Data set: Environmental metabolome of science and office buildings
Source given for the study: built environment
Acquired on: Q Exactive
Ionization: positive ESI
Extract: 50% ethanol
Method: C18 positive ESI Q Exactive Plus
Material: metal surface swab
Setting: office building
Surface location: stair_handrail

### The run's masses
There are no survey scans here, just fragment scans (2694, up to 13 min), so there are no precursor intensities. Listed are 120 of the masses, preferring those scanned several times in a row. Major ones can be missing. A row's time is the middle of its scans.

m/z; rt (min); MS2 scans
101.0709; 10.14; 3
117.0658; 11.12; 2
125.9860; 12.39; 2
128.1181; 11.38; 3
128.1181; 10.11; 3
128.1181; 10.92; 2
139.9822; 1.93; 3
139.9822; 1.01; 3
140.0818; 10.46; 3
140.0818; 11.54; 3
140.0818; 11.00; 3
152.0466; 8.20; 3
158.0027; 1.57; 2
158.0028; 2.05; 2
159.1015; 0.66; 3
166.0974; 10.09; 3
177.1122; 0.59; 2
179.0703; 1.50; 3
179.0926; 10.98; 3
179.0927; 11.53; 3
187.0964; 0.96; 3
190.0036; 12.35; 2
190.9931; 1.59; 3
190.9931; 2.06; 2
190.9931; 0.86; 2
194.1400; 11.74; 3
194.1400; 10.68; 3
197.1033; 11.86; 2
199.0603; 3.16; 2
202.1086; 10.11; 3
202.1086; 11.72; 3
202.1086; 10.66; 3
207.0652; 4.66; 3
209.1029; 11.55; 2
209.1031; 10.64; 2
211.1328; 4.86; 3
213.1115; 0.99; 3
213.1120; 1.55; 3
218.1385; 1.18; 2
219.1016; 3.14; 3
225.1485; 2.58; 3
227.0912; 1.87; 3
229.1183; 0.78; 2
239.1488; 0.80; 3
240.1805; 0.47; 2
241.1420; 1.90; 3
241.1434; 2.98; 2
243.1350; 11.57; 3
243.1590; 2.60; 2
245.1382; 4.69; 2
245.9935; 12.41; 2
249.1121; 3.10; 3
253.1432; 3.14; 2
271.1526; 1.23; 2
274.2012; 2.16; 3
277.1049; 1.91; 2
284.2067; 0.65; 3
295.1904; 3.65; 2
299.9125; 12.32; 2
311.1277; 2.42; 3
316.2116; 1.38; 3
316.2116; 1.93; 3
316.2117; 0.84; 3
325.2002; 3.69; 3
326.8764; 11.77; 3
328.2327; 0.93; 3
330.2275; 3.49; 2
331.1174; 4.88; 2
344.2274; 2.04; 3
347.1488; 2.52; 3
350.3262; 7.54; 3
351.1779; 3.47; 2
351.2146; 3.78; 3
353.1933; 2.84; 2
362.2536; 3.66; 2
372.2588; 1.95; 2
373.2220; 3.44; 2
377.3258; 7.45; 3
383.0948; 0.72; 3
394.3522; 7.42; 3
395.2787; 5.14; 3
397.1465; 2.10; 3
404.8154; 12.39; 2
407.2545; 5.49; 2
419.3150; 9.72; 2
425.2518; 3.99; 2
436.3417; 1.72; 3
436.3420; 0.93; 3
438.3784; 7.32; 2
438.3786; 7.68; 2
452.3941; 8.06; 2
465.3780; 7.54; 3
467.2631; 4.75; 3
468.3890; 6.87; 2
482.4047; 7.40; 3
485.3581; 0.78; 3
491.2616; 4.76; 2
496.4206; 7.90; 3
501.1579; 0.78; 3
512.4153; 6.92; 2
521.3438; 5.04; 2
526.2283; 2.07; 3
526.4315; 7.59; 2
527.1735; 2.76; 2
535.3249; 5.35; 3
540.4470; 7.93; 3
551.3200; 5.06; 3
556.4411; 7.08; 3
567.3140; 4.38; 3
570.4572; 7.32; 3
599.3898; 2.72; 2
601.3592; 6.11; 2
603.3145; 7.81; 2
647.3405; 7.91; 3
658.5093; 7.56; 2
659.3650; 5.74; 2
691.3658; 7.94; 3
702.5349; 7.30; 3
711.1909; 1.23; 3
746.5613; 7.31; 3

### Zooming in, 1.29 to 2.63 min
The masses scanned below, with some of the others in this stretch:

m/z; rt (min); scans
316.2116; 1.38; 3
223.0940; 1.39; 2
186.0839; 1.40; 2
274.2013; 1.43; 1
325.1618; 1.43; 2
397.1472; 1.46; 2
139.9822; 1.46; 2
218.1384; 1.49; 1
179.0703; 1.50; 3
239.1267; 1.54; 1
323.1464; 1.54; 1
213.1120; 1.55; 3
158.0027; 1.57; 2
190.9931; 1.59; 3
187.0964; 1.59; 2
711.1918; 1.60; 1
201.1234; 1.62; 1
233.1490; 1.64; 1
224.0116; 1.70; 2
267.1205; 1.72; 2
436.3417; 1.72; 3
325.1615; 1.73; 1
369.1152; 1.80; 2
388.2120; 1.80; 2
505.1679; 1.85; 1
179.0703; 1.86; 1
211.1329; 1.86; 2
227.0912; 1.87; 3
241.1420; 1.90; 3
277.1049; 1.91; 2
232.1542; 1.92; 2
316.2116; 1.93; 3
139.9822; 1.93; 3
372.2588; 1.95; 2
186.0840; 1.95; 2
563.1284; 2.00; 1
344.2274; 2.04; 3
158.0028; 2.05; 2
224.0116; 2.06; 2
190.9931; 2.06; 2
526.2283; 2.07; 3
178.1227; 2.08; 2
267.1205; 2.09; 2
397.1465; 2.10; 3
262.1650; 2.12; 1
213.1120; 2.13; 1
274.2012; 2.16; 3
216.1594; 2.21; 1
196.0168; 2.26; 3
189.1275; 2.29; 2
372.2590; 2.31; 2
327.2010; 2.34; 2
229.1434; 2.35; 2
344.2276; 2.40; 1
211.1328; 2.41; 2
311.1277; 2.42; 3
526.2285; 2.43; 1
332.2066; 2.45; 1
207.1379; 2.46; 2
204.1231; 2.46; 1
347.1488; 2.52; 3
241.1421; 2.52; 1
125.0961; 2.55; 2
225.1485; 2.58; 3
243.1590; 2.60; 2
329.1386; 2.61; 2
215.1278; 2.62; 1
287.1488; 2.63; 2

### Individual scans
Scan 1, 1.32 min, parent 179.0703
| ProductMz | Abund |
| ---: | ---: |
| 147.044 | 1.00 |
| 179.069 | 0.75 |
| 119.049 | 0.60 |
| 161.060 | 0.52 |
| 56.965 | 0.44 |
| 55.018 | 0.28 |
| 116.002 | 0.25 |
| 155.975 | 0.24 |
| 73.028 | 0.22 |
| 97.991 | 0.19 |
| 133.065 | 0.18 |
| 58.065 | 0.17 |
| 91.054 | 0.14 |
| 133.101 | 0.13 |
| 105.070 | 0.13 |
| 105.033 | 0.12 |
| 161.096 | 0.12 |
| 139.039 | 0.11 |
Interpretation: Ion C10H11O3+, likely [M+H]+ of C10H10O3; structure open.
Peaks:
  55.018: C3H3O+
  73.028: C3H5O2+
  91.054: C7H7+ (loss of C3H4O3)
  105.033: C7H5O+ (loss of C3H6O2)
  105.070: C8H9+ (loss of C2H2O3)
  119.049: C8H7O+ (loss of C2H4O2)
  133.065: C9H9O+ (loss of CH2O2)
  139.039: C7H7O3+ (loss of C3H4)
  147.044: C9H7O2+ (loss of CH4O)
  161.060: C10H9O2+ (loss of H2O)
  179.069: C10H11O3+ (precursor)
Possible structures for C10H10O3 [M+H]+ (probability):
  Coniferyl aldehyde, COc1cc(C=CC=O)ccc1O (0.16)
  3-(3-hydroxy-4-methoxyphenyl)prop-2-enal, COc1ccc(C=CC=O)cc1O (0.05)
  Methyl 4-hydroxycinnamate, COC(=O)C=Cc1ccc(O)cc1 (0.05)
  none of these (0.74)

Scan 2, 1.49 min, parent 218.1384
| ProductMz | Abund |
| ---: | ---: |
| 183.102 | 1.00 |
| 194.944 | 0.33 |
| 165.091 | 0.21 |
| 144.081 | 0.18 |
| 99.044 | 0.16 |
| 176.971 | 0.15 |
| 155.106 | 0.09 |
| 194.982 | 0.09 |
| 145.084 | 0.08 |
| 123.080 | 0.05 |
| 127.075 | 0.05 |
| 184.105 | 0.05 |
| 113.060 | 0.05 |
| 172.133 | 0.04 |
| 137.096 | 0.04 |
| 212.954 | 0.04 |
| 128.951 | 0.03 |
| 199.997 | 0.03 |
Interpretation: Ion C10H20NO4+, likely [M+NH4]+ of C10H16O4; structure open.
Peaks:
  99.044: C5H7O2+
  113.060: C6H9O2+
  123.080: C8H11O+
  127.075: C7H11O2+ (loss of C3H9NO2)
  155.106: C9H15O2+ (loss of CH5NO2)
  165.091: C10H13O2+ (loss of 2 H2O + NH3)
  172.133: C9H18NO2+ (loss of CH2O2)
  183.102: C10H15O3+ (loss of H2O + NH3)

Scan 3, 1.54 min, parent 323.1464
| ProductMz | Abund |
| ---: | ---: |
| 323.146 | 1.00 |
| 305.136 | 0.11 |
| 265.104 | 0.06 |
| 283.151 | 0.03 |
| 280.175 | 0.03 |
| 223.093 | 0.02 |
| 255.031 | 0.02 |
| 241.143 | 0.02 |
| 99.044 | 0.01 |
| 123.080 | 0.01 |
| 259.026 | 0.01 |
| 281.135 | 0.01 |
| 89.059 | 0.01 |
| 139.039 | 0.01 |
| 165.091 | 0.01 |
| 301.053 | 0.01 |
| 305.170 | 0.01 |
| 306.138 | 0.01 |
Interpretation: Ion C15H24NaO6+, likely [M+Na]+ of C15H24O6; structure open.
Peaks:
  89.059: C4H9O2+
  99.044: C5H7O2+
  123.080: C8H11O+
  139.039: C7H7O3+
  165.091: C10H13O2+
  223.093: C10H16NaO4+
  241.143: C13H21O4+ (loss of C2H3NaO2)
  265.104: C12H18NaO5+ (loss of C3H6O)
  281.135: C13H22NaO5+ (loss of C2H2O)
  305.136: C15H22NaO5+ (loss of H2O)
  323.146: C15H24NaO6+ (precursor)
Possible structures for C15H24O6 [M+Na]+ (probability):
  5,6-dihydroxy-2,3,4-tris(prop-2-enoxy)hexanal, C=CCOC(C=O)C(OCC=C)C(OCC=C)C(O)CO (0.08)
  C=C(C)C1(O)C2OC(C)(C)OC2COC12COC(C)(C)O2 (0.05)
  none of these (0.87)

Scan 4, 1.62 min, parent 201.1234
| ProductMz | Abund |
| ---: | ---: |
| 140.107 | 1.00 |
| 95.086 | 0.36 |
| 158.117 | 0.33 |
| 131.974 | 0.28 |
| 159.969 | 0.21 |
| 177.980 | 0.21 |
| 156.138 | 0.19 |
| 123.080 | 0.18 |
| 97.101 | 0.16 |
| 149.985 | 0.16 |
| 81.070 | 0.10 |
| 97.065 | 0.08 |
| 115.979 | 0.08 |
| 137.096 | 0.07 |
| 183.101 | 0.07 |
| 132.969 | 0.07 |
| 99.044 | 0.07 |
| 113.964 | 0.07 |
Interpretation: The ion is C9H17N2O3+.
Peaks:
  81.070: C6H9+
  95.086: C7H11+
  97.065: C6H9O+
  97.101: C7H13+
  99.044: C5H7O2+
  123.080: C8H11O+ (loss of CH6N2O2)
  140.107: C8H14NO+ (loss of CH3NO2)
  158.117: C8H16NO2+ (loss of HNCO)

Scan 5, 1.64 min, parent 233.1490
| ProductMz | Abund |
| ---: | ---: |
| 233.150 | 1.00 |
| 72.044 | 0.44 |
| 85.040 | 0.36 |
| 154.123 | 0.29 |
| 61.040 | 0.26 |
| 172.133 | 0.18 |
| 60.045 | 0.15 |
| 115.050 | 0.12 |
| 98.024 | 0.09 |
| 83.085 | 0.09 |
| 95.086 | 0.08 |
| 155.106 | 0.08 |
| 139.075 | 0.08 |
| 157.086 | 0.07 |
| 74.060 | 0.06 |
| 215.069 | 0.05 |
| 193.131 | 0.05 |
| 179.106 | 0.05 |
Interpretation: Ion C10H21N2O4+, likely [M+H]+ of C10H20N2O4; structure open.
Peaks:
  60.045: C2H6NO+
  72.044: C3H6NO+
  74.060: C3H8NO+
  83.085: C6H11+
  85.040: C3H5N2O+
  95.086: C7H11+
  98.024: C4H4NO2+
  115.050: C4H7N2O2+
  139.075: C8H11O2+
  154.123: C9H16NO+ (loss of CH5NO3)
  155.106: C9H15O2+ (loss of CH6N2O2)
  157.086: C8H13O3+ (loss of C2H8N2O)
  172.133: C9H18NO2+ (loss of CH3NO2)
  233.150: C10H21N2O4+ (precursor)

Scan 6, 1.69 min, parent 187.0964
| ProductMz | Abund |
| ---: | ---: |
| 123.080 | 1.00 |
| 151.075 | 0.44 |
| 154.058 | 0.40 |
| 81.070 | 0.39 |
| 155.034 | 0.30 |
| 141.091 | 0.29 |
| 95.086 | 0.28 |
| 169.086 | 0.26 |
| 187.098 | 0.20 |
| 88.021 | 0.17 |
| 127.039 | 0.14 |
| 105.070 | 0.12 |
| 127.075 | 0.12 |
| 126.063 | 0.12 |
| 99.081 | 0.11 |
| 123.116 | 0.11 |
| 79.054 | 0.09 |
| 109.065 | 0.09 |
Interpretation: Ion C9H15O4+, likely [M+H]+ of C9H14O4; structure open.
Peaks:
  79.054: C6H7+
  81.070: C6H9+
  95.086: C7H11+ (loss of C2H4O4)
  99.081: C6H11O+ (loss of C3H4O3)
  105.070: C8H9+
  109.065: C7H9O+ (loss of C2H6O3)
  123.080: C8H11O+ (loss of CH2O2 + H2O)
  127.039: C6H7O3+ (loss of C3H8O)
  127.075: C7H11O2+ (loss of C2H4O2)
  141.091: C8H13O2+ (loss of CH2O2)
  151.075: C9H11O2+ (loss of 2 H2O)
  169.086: C9H13O3+ (loss of H2O)
  187.098: C9H15O4+ (precursor)

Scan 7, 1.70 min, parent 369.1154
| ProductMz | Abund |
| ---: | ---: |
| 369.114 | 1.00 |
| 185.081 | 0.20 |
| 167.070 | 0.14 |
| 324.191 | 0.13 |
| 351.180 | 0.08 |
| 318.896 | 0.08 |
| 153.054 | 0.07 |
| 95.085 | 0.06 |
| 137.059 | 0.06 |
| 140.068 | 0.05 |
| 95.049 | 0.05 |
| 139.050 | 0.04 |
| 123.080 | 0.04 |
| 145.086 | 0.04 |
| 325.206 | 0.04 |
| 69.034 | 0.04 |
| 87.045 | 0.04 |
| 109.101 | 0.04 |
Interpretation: The ion is C15H22NaO9+.
Peaks:
  69.034: C4H5O+
  87.045: C4H7O2+
  95.049: C6H7O+
  95.085: C7H11+
  109.101: C8H13+
  123.080: C8H11O+
  137.059: C8H9O2+
  145.086: C7H13O3+
  153.054: C8H9O3+
  167.070: C9H11O3+
  185.081: C9H13O4+
  369.114: C15H22NaO9+ (precursor)
Possible structures for C15H22O9 [M+Na]+ (probability):
  aucubin, OCC1=CC(O)C2C=COC(OC3OC(CO)C(O)C(O)C3O)C12 (0.19)
  OCC1OC(OC2OC=CC3CC4OC4(CO)C32)C(O)C(O)C1O (0.11)
  none of these (0.70)

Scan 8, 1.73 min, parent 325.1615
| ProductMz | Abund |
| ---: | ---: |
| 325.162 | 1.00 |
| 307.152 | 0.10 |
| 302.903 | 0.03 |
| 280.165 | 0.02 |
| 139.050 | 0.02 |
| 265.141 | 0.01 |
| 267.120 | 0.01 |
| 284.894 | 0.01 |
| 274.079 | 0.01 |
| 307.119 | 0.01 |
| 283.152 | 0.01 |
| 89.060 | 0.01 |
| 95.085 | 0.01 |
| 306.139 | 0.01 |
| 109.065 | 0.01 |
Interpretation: Ion C15H26NaO6+, likely [M+Na]+ of C15H26O6; structure open.
Peaks:
  89.060: C4H9O2+
  95.085: C7H11+
  109.065: C7H9O+
  265.141: C13H22NaO4+ (loss of C2H4O2)
  267.120: C12H20NaO5+ (loss of C3H6O)
  283.152: C13H24NaO5+ (loss of C2H2O)
  307.152: C15H24NaO5+ (loss of H2O)
  325.162: C15H26NaO6+ (precursor)

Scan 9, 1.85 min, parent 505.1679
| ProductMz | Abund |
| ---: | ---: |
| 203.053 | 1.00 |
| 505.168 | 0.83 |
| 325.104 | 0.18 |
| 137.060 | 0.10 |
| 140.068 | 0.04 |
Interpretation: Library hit: Hovetrichoside A; C23H30O11; [M+Na]+; Oc1ccc(C(OC2OC(CO)C(O)C(O)C2O)C(CO)c2ccc(O)c(OC)c2)cc1OC. Isomers are not excluded.
Peaks:
  137.060: C8H9O2+
  203.053: C6H12NaO6+
  325.104: C17H18NaO5+
  505.168: C23H30NaO11+ (precursor)

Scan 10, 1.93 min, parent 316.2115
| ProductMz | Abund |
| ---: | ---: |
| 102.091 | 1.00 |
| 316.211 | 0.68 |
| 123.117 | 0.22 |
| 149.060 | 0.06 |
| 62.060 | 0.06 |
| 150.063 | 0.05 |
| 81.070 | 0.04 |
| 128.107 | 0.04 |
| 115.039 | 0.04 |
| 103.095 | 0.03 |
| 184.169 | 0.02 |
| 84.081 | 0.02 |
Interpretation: Ion C16H30NO5+, likely [M+H]+ of C16H29NO5; structure open. Likely class: Fatty Acyls.
Peaks:
  62.060: C2H8NO+
  81.070: C6H9+
  102.091: C5H12NO+
  123.117: C9H15+
  128.107: C7H14NO+
  149.060: C9H9O2+
  316.211: C16H30NO5+ (precursor)
Possible structures for C16H29NO5 [M+H]+ (probability):
  COC(=O)CCC(=O)OCCN1C(C)(C)CC(O)CC1(C)C (0.11)
  CC1(C)CC(OC(=O)CCCC(=O)O)CC(C)(C)N1CCO (in silico) (0.03)
  COC(=O)CCC(=O)OC1CC(C)(C)N(CCO)C(C)(C)C1 (in silico) (0.03)
  none of these (0.83)

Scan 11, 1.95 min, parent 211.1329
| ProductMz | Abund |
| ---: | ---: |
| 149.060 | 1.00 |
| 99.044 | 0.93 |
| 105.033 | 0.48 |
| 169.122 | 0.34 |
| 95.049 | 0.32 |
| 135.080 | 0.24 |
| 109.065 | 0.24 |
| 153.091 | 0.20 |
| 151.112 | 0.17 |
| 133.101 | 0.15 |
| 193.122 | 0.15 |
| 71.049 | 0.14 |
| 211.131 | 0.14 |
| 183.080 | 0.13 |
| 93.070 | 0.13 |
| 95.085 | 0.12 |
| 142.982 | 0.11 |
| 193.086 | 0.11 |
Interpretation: The ion is C12H19O3+.
Peaks:
  71.049: C4H7O+
  93.070: C7H9+
  95.049: C6H7O+
  95.085: C7H11+
  99.044: C5H7O2+
  105.033: C7H5O+
  109.065: C7H9O+
  133.101: C10H13+ (loss of C2H6O3)
  135.080: C9H11O+ (loss of C3H8O2)
  149.060: C9H9O2+
  151.112: C10H15O+ (loss of C2H4O2)
  153.091: C9H13O2+ (loss of C3H6O)
  169.122: C10H17O2+ (loss of C2H2O)
  193.122: C12H17O2+ (loss of H2O)
  211.131: C12H19O3+ (precursor)

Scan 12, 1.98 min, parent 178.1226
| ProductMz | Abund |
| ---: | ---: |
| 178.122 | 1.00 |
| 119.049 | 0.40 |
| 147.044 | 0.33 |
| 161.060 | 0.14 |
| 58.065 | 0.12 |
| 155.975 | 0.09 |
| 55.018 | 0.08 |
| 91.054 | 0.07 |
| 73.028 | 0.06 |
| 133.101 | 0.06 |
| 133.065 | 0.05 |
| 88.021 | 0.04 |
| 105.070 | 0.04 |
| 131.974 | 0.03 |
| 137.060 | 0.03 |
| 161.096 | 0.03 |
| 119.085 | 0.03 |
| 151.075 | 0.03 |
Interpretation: The ion is C11H16NO+.
Peaks:
  55.018: C3H3O+
  58.065: C3H8N+
  91.054: C7H7+ (loss of C4H9NO)
  105.070: C8H9+ (loss of C3H7NO)
  119.049: C8H7O+ (loss of C3H9N)
  119.085: C9H11+ (loss of C2H5NO)
  133.065: C9H9O+ (loss of C2H7N)
  133.101: C10H13+ (loss of CH3NO)
  161.096: C11H13O+ (loss of NH3)
  178.122: C11H16NO+ (precursor)
Possible structures for C11H16NO [M]+ (probability):
  trimethyl(phenacyl)azanium, C[N+](C)(C)CC(=O)c1ccccc1 (0.33)
  none of these (0.67)

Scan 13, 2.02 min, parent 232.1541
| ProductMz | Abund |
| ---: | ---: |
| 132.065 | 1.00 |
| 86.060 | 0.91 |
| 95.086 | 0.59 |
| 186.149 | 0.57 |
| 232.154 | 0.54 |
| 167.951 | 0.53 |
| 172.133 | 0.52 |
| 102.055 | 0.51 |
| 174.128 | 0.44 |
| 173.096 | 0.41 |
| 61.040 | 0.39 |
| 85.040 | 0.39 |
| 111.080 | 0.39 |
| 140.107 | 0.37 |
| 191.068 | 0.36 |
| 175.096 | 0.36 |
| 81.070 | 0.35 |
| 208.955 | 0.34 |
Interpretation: The ion is C11H22NO4+.
Peaks:
  81.070: C6H9+
  86.060: C4H8NO+
  95.086: C7H11+
  102.055: C4H8NO2+
  111.080: C7H11O+
  132.065: C5H10NO3+
  140.107: C8H14NO+ (loss of C3H8O3)
  172.133: C9H18NO2+ (loss of C2H4O2)
  175.096: C8H15O4+ (loss of C3H7N)
  186.149: C10H20NO2+ (loss of CH2O2)
  232.154: C11H22NO4+ (precursor)

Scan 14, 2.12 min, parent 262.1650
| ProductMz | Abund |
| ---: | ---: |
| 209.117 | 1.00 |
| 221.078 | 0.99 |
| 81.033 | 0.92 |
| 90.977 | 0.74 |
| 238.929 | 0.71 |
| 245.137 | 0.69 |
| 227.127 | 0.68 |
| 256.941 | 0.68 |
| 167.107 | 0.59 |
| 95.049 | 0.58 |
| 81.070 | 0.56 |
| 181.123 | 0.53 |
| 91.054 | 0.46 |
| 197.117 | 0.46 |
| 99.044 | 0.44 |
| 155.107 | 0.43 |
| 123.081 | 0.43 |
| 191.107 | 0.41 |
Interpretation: Ion C12H24NO5+, likely [M+NH4]+ of C12H20O5; structure open.
Peaks:
  81.033: C5H5O+
  81.070: C6H9+
  91.054: C7H7+
  95.049: C6H7O+
  99.044: C5H7O2+
  123.081: C8H11O+
  155.107: C9H15O2+
  167.107: C10H15O2+
  181.123: C11H17O2+
  191.107: C12H15O2+
  197.117: C11H17O3+
  209.117: C12H17O3+ (loss of 2 H2O + NH3)
  227.127: C12H19O4+ (loss of H2O + NH3)

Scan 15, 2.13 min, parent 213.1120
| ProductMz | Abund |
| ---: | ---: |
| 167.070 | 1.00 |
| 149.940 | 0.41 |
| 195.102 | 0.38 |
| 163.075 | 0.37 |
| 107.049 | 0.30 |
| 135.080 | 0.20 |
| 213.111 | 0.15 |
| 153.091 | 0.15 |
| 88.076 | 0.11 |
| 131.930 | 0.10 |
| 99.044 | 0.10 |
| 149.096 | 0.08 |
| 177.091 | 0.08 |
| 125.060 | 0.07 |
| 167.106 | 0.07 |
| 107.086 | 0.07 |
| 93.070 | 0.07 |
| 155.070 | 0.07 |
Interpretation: Ion C11H17O4+, likely [M+H]+ of C11H16O4; structure open.
Peaks:
  93.070: C7H9+
  99.044: C5H7O2+
  107.049: C7H7O+
  107.086: C8H11+
  125.060: C7H9O2+ (loss of C4H8O2)
  135.080: C9H11O+ (loss of C2H6O3)
  149.096: C10H13O+ (loss of CH2O2 + H2O)
  153.091: C9H13O2+ (loss of C2H4O2)
  155.070: C8H11O3+ (loss of C3H6O)
  163.075: C10H11O2+
  167.070: C9H11O3+ (loss of C2H6O)
  167.106: C10H15O2+ (loss of CH2O2)
  177.091: C11H13O2+ (loss of 2 H2O)
  195.102: C11H15O3+ (loss of H2O)
  213.111: C11H17O4+ (precursor)

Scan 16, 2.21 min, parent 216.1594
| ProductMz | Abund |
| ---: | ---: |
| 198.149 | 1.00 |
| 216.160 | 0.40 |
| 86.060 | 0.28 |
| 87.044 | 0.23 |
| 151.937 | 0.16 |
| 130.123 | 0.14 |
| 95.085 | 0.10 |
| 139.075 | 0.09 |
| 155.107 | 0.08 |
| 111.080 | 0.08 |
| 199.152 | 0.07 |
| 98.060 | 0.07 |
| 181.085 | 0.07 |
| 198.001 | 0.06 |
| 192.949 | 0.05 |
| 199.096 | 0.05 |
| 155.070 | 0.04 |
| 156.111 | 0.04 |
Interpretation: Ion C11H22NO3+, likely [M+H]+ of C11H21NO3; structure open.
Peaks:
  86.060: C4H8NO+
  87.044: C4H7O2+
  95.085: C7H11+
  98.060: C5H8NO+
  111.080: C7H11O+
  130.123: C7H16NO+ (loss of C4H6O2)
  139.075: C8H11O2+
  155.107: C9H15O2+ (loss of C2H7NO)
  198.149: C11H20NO2+ (loss of H2O)
  216.160: C11H22NO3+ (precursor)

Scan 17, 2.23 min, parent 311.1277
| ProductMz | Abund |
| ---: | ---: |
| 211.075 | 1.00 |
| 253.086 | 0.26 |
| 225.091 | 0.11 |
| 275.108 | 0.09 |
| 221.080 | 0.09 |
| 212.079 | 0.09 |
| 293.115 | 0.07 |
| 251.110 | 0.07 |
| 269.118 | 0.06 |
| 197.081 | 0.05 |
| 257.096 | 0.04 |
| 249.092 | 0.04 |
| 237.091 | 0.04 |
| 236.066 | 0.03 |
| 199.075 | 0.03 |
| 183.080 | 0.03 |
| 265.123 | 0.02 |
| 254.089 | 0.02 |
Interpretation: The ion is C19H19O4+.
Peaks:
  197.081: C10H13O4+
  211.075: C14H11O2+
  221.080: C12H13O4+ (loss of C7H6)
  225.091: C15H13O2+ (loss of C4H6O2)
  253.086: C16H13O3+ (loss of C3H6O)
  257.096: C19H13O+ (loss of 3 H2O)
  269.118: C17H17O3+ (loss of C2H2O)
  275.108: C19H15O2+ (loss of 2 H2O)

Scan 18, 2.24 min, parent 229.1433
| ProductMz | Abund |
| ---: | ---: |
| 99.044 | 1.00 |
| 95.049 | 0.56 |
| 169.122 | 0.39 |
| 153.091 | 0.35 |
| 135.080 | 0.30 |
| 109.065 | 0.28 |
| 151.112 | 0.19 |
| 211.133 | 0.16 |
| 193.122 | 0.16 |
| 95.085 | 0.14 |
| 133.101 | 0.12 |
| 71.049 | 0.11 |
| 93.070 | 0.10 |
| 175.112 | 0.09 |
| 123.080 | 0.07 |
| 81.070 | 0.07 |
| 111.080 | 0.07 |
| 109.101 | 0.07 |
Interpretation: The ion is C12H21O4+.
Peaks:
  71.049: C4H7O+
  81.070: C6H9+
  93.070: C7H9+
  95.049: C6H7O+
  95.085: C7H11+
  99.044: C5H7O2+
  109.065: C7H9O+
  109.101: C8H13+
  111.080: C7H11O+
  123.080: C8H11O+
  133.101: C10H13+
  135.080: C9H11O+
  151.112: C10H15O+ (loss of C2H6O3)
  153.091: C9H13O2+ (loss of C3H8O2)
  169.122: C10H17O2+ (loss of C2H4O2)
  175.112: C12H15O+ (loss of 3 H2O)
  193.122: C12H17O2+ (loss of 2 H2O)
  211.133: C12H19O3+ (loss of H2O)

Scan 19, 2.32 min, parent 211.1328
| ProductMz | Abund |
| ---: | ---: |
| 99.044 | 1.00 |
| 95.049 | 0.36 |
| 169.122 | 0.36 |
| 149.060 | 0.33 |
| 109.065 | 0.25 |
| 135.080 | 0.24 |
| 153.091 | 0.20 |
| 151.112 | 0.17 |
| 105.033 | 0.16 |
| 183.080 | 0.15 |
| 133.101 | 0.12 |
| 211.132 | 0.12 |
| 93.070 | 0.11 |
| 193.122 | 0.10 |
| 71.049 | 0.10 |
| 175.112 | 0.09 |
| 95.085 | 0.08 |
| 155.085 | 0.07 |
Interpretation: The ion is C12H19O3+.
Peaks:
  71.049: C4H7O+
  93.070: C7H9+
  95.049: C6H7O+
  95.085: C7H11+
  99.044: C5H7O2+
  105.033: C7H5O+
  109.065: C7H9O+
  133.101: C10H13+ (loss of C2H6O3)
  135.080: C9H11O+ (loss of C3H8O2)
  149.060: C9H9O2+
  151.112: C10H15O+ (loss of C2H4O2)
  153.091: C9H13O2+ (loss of C3H6O)
  169.122: C10H17O2+ (loss of C2H2O)
  175.112: C12H15O+ (loss of 2 H2O)
  193.122: C12H17O2+ (loss of H2O)
  211.132: C12H19O3+ (precursor)

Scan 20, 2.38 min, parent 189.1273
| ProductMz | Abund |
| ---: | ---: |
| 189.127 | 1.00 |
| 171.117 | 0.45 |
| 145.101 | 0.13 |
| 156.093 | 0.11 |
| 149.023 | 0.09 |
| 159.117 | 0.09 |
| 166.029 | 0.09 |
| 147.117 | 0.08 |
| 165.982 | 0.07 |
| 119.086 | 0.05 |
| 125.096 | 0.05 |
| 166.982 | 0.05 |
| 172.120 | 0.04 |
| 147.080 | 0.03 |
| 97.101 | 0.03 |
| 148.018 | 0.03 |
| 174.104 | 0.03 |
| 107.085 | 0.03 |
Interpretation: The ion is C13H17O+.
Peaks:
  97.101: C7H13+ (loss of C6H4O)
  107.085: C8H11+ (loss of C5H6O)
  119.086: C9H11+ (loss of C4H6O)
  125.096: C8H13O+ (loss of C5H4)
  145.101: C11H13+ (loss of C2H4O)
  147.080: C10H11O+ (loss of C3H6)
  147.117: C11H15+ (loss of C2H2O)
  156.093: C12H12+•
  159.117: C12H15+ (loss of CH2O)
  171.117: C13H15+ (loss of H2O)
  189.127: C13H17O+ (precursor)

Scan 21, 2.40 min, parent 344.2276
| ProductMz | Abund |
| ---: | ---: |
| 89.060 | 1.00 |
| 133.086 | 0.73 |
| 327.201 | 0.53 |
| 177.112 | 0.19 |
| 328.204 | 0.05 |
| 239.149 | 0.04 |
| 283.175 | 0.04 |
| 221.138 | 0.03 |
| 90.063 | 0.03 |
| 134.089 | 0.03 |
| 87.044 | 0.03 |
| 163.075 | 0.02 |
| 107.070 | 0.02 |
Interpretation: [M+NH4]+ of C14H30O8: heptaethylene glycol, OCCOCCOCCOCCOCCOCCOCCO.
Peaks:
  89.060: C4H9O2+ from *CCOCCO
  133.086: C6H13O3+ from *CCOCCOCCO
  177.112: C8H17O4+ from *CCOCCOCCOCCO
  327.201: C14H31O8+ (loss of NH3)
Possible structures for C14H30O8 [M+NH4]+ (probability):
  heptaethylene glycol, OCCOCCOCCOCCOCCOCCOCCO (0.96)
  none of these (0.04)

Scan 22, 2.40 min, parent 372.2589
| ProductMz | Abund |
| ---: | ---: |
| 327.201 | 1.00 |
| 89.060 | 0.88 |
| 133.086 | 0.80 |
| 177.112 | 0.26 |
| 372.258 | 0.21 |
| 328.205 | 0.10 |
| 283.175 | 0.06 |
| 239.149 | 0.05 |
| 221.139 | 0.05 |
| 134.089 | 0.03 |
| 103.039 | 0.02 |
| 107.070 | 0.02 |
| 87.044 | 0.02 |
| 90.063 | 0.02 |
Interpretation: Ion C16H38NO8+, likely [M+NH4]+ of C16H34O8; structure open.
Peaks:
  89.060: C4H9O2+
  133.086: C6H13O3+
  177.112: C8H17O4+
  239.149: C10H23O6+
  283.175: C12H27O7+ (loss of C4H11NO)
  327.201: C14H31O8+ (loss of C2H7N)
  372.258: C16H38NO8+ (precursor)
Possible structures for C16H34O8 [M+NH4]+ (probability):
  CCOCCOCCOCCOCCOCCOCCOCCO (0.20)
  none of these (0.80)

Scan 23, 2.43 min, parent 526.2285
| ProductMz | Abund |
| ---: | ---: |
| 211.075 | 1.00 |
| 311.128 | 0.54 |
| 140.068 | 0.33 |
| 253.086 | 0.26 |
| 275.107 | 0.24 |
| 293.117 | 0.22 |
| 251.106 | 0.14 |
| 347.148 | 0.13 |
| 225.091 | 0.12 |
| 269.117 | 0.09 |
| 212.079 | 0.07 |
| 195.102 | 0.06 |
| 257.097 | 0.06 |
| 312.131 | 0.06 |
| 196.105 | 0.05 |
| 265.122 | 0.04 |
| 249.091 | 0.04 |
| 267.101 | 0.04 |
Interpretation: Ion C25H36NO11+, likely [M+NH4]+ of C25H32O11; structure open.
Peaks:
  195.102: C11H15O3+
  211.075: C14H11O2+
  225.091: C15H13O2+
  251.106: C17H15O2+
  253.086: C16H13O3+
  257.097: C19H13O+
  265.122: C18H17O2+
  269.117: C17H17O3+
  275.107: C19H15O2+
  347.148: C19H23O6+

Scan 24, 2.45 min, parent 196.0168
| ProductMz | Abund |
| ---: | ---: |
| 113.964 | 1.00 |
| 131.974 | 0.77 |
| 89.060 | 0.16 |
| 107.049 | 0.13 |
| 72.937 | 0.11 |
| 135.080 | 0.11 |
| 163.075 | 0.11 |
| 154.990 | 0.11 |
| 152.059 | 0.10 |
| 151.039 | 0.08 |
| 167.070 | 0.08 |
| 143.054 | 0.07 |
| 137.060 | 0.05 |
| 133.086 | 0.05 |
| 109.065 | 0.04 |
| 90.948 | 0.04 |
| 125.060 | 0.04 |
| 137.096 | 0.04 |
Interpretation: Probably not a sample metabolite as such: iron adduct ion, FeC6H10N3O+.

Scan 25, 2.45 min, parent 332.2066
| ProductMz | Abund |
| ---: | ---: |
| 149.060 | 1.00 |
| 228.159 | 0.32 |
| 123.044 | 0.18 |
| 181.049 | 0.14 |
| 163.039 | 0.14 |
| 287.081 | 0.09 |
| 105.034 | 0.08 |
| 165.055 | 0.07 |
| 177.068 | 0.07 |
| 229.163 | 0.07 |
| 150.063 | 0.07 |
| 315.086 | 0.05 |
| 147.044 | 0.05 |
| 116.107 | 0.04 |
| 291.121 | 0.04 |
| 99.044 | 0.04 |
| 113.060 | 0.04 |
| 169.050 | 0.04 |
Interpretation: Ion formula probably C16H30NO6+. A better scan would help confirm this.
Peaks:
  105.034: C7H5O+
  123.044: C7H7O2+
  147.044: C9H7O2+
  149.060: C9H9O2+
  163.039: C9H7O3+
  165.055: C9H9O3+
  181.049: C9H9O4+
  228.159: C12H22NO3+

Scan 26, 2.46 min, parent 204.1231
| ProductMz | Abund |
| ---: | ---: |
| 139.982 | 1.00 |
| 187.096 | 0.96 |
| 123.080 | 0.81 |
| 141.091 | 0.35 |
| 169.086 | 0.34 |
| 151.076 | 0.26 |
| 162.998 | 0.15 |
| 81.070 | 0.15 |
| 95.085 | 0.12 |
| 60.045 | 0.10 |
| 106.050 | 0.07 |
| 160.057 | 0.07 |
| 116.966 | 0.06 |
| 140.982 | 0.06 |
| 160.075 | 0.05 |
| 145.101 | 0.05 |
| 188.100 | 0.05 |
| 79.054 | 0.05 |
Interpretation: Ion C9H18NO4+, likely [M+NH4]+ of C9H14O4; structure open.
Peaks:
  79.054: C6H7+
  81.070: C6H9+
  95.085: C7H11+
  123.080: C8H11O+
  141.091: C8H13O2+ (loss of CH5NO2)
  151.076: C9H11O2+ (loss of 2 H2O + NH3)
  169.086: C9H13O3+ (loss of H2O + NH3)
  187.096: C9H15O4+ (loss of NH3)

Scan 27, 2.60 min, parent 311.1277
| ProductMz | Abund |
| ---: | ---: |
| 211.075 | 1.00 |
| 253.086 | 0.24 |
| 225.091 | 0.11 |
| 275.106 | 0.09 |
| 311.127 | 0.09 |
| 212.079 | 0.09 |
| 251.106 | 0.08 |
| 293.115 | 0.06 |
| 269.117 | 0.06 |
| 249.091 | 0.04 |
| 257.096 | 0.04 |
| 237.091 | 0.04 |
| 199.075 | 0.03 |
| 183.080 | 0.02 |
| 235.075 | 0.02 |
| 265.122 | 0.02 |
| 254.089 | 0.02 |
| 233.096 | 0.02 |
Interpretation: The ion is C19H19O4+. A better scan would help confirm this.
Peaks:
  211.075: C14H11O2+
  225.091: C15H13O2+ (loss of C4H6O2)
  249.091: C17H13O2+ (loss of C2H6O2)
  251.106: C17H15O2+ (loss of C2H4O2)
  253.086: C16H13O3+ (loss of C3H6O)
  269.117: C17H17O3+ (loss of C2H2O)
  275.106: C19H15O2+ (loss of 2 H2O)
  311.127: C19H19O4+ (precursor)

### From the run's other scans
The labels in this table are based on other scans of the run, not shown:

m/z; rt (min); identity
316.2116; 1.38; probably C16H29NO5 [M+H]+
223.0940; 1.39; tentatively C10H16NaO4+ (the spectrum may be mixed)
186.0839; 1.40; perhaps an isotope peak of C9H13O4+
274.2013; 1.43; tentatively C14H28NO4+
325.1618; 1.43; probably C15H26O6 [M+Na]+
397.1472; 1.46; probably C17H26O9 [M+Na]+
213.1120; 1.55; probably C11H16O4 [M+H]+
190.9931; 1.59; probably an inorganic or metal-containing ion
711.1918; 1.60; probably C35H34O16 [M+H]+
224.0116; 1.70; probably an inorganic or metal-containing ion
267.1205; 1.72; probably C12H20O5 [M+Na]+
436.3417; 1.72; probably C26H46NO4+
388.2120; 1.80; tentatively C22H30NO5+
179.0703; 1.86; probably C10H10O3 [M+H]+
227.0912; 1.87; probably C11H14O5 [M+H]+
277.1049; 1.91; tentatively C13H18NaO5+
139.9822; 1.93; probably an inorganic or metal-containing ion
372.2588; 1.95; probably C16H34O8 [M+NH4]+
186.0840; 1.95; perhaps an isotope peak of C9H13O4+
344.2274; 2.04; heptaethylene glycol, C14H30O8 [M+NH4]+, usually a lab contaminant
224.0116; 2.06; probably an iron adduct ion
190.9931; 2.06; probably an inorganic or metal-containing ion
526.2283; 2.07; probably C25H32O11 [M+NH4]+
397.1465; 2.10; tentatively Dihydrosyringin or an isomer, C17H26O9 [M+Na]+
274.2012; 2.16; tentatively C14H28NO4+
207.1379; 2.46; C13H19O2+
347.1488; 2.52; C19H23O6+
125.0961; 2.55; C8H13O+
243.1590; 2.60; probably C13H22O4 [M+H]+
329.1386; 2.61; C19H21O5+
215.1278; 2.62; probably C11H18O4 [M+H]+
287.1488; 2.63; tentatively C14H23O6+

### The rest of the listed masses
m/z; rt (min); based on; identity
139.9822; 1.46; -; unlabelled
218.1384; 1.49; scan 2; probably C10H16O4 [M+NH4]+
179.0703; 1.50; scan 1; probably C10H10O3 [M+H]+
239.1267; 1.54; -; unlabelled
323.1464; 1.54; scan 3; probably C15H24O6 [M+Na]+
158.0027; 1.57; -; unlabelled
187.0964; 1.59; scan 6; probably C9H14O4 [M+H]+
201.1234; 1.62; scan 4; C9H17N2O3+
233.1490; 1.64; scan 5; probably C10H20N2O4 [M+H]+
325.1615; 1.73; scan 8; probably C15H26O6 [M+Na]+
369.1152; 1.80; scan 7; C15H22NaO9+
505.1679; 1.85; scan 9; putatively Hovetrichoside A or an isomer, C23H30O11 [M+Na]+
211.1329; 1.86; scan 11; C12H19O3+
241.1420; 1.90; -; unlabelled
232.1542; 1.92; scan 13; C11H22NO4+
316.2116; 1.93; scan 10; probably C16H29NO5 [M+H]+
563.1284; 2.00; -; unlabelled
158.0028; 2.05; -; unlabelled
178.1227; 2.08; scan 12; C11H16NO+
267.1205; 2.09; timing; probably [M+Na]+ of the molecule that gives 262.1650 (C12H20O5)
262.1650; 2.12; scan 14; probably C12H20O5 [M+NH4]+
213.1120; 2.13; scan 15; probably C11H16O4 [M+H]+
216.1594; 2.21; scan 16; probably C11H21NO3 [M+H]+
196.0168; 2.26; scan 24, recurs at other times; probably an iron adduct ion (perhaps background, or a peak's tail)
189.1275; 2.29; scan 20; C13H17O+
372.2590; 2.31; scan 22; probably C16H34O8 [M+NH4]+, in a PEG-type series, so probably a contaminant
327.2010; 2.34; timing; probably [M+H]+ of the molecule that gives 344.2276 (heptaethylene glycol), usually a lab contaminant
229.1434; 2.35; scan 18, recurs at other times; C12H21O4+ (perhaps background, or a peak's tail)
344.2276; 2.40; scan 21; heptaethylene glycol, C14H30O8 [M+NH4]+, usually a lab contaminant
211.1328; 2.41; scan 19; C12H19O3+
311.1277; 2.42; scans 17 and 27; C19H19O4+
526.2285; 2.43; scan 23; probably C25H32O11 [M+NH4]+
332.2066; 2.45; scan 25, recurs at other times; tentatively C16H30NO6+ (perhaps background, or a peak's tail)
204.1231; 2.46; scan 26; probably C9H14O4 [M+NH4]+
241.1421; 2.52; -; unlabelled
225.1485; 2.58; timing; probably [M+H-H2O]+ of the molecule that gives 243.1590 (C13H22O4)

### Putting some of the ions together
- At 2.12 min, 2 masses probably come from one molecule, C12H20O5: 262.1650 [M+NH4]+ and 267.1205 [M+Na]+.
- At 2.40 min, 2 masses probably come from one molecule, heptaethylene glycol (C14H30O8), usually a lab contaminant: 344.2276 [M+NH4]+ and 327.2010 [M+H]+.
- At 2.60 min, 2 masses probably come from one molecule, C13H22O4: 243.1590 [M+H]+ and 225.1485 [M+H-H2O]+.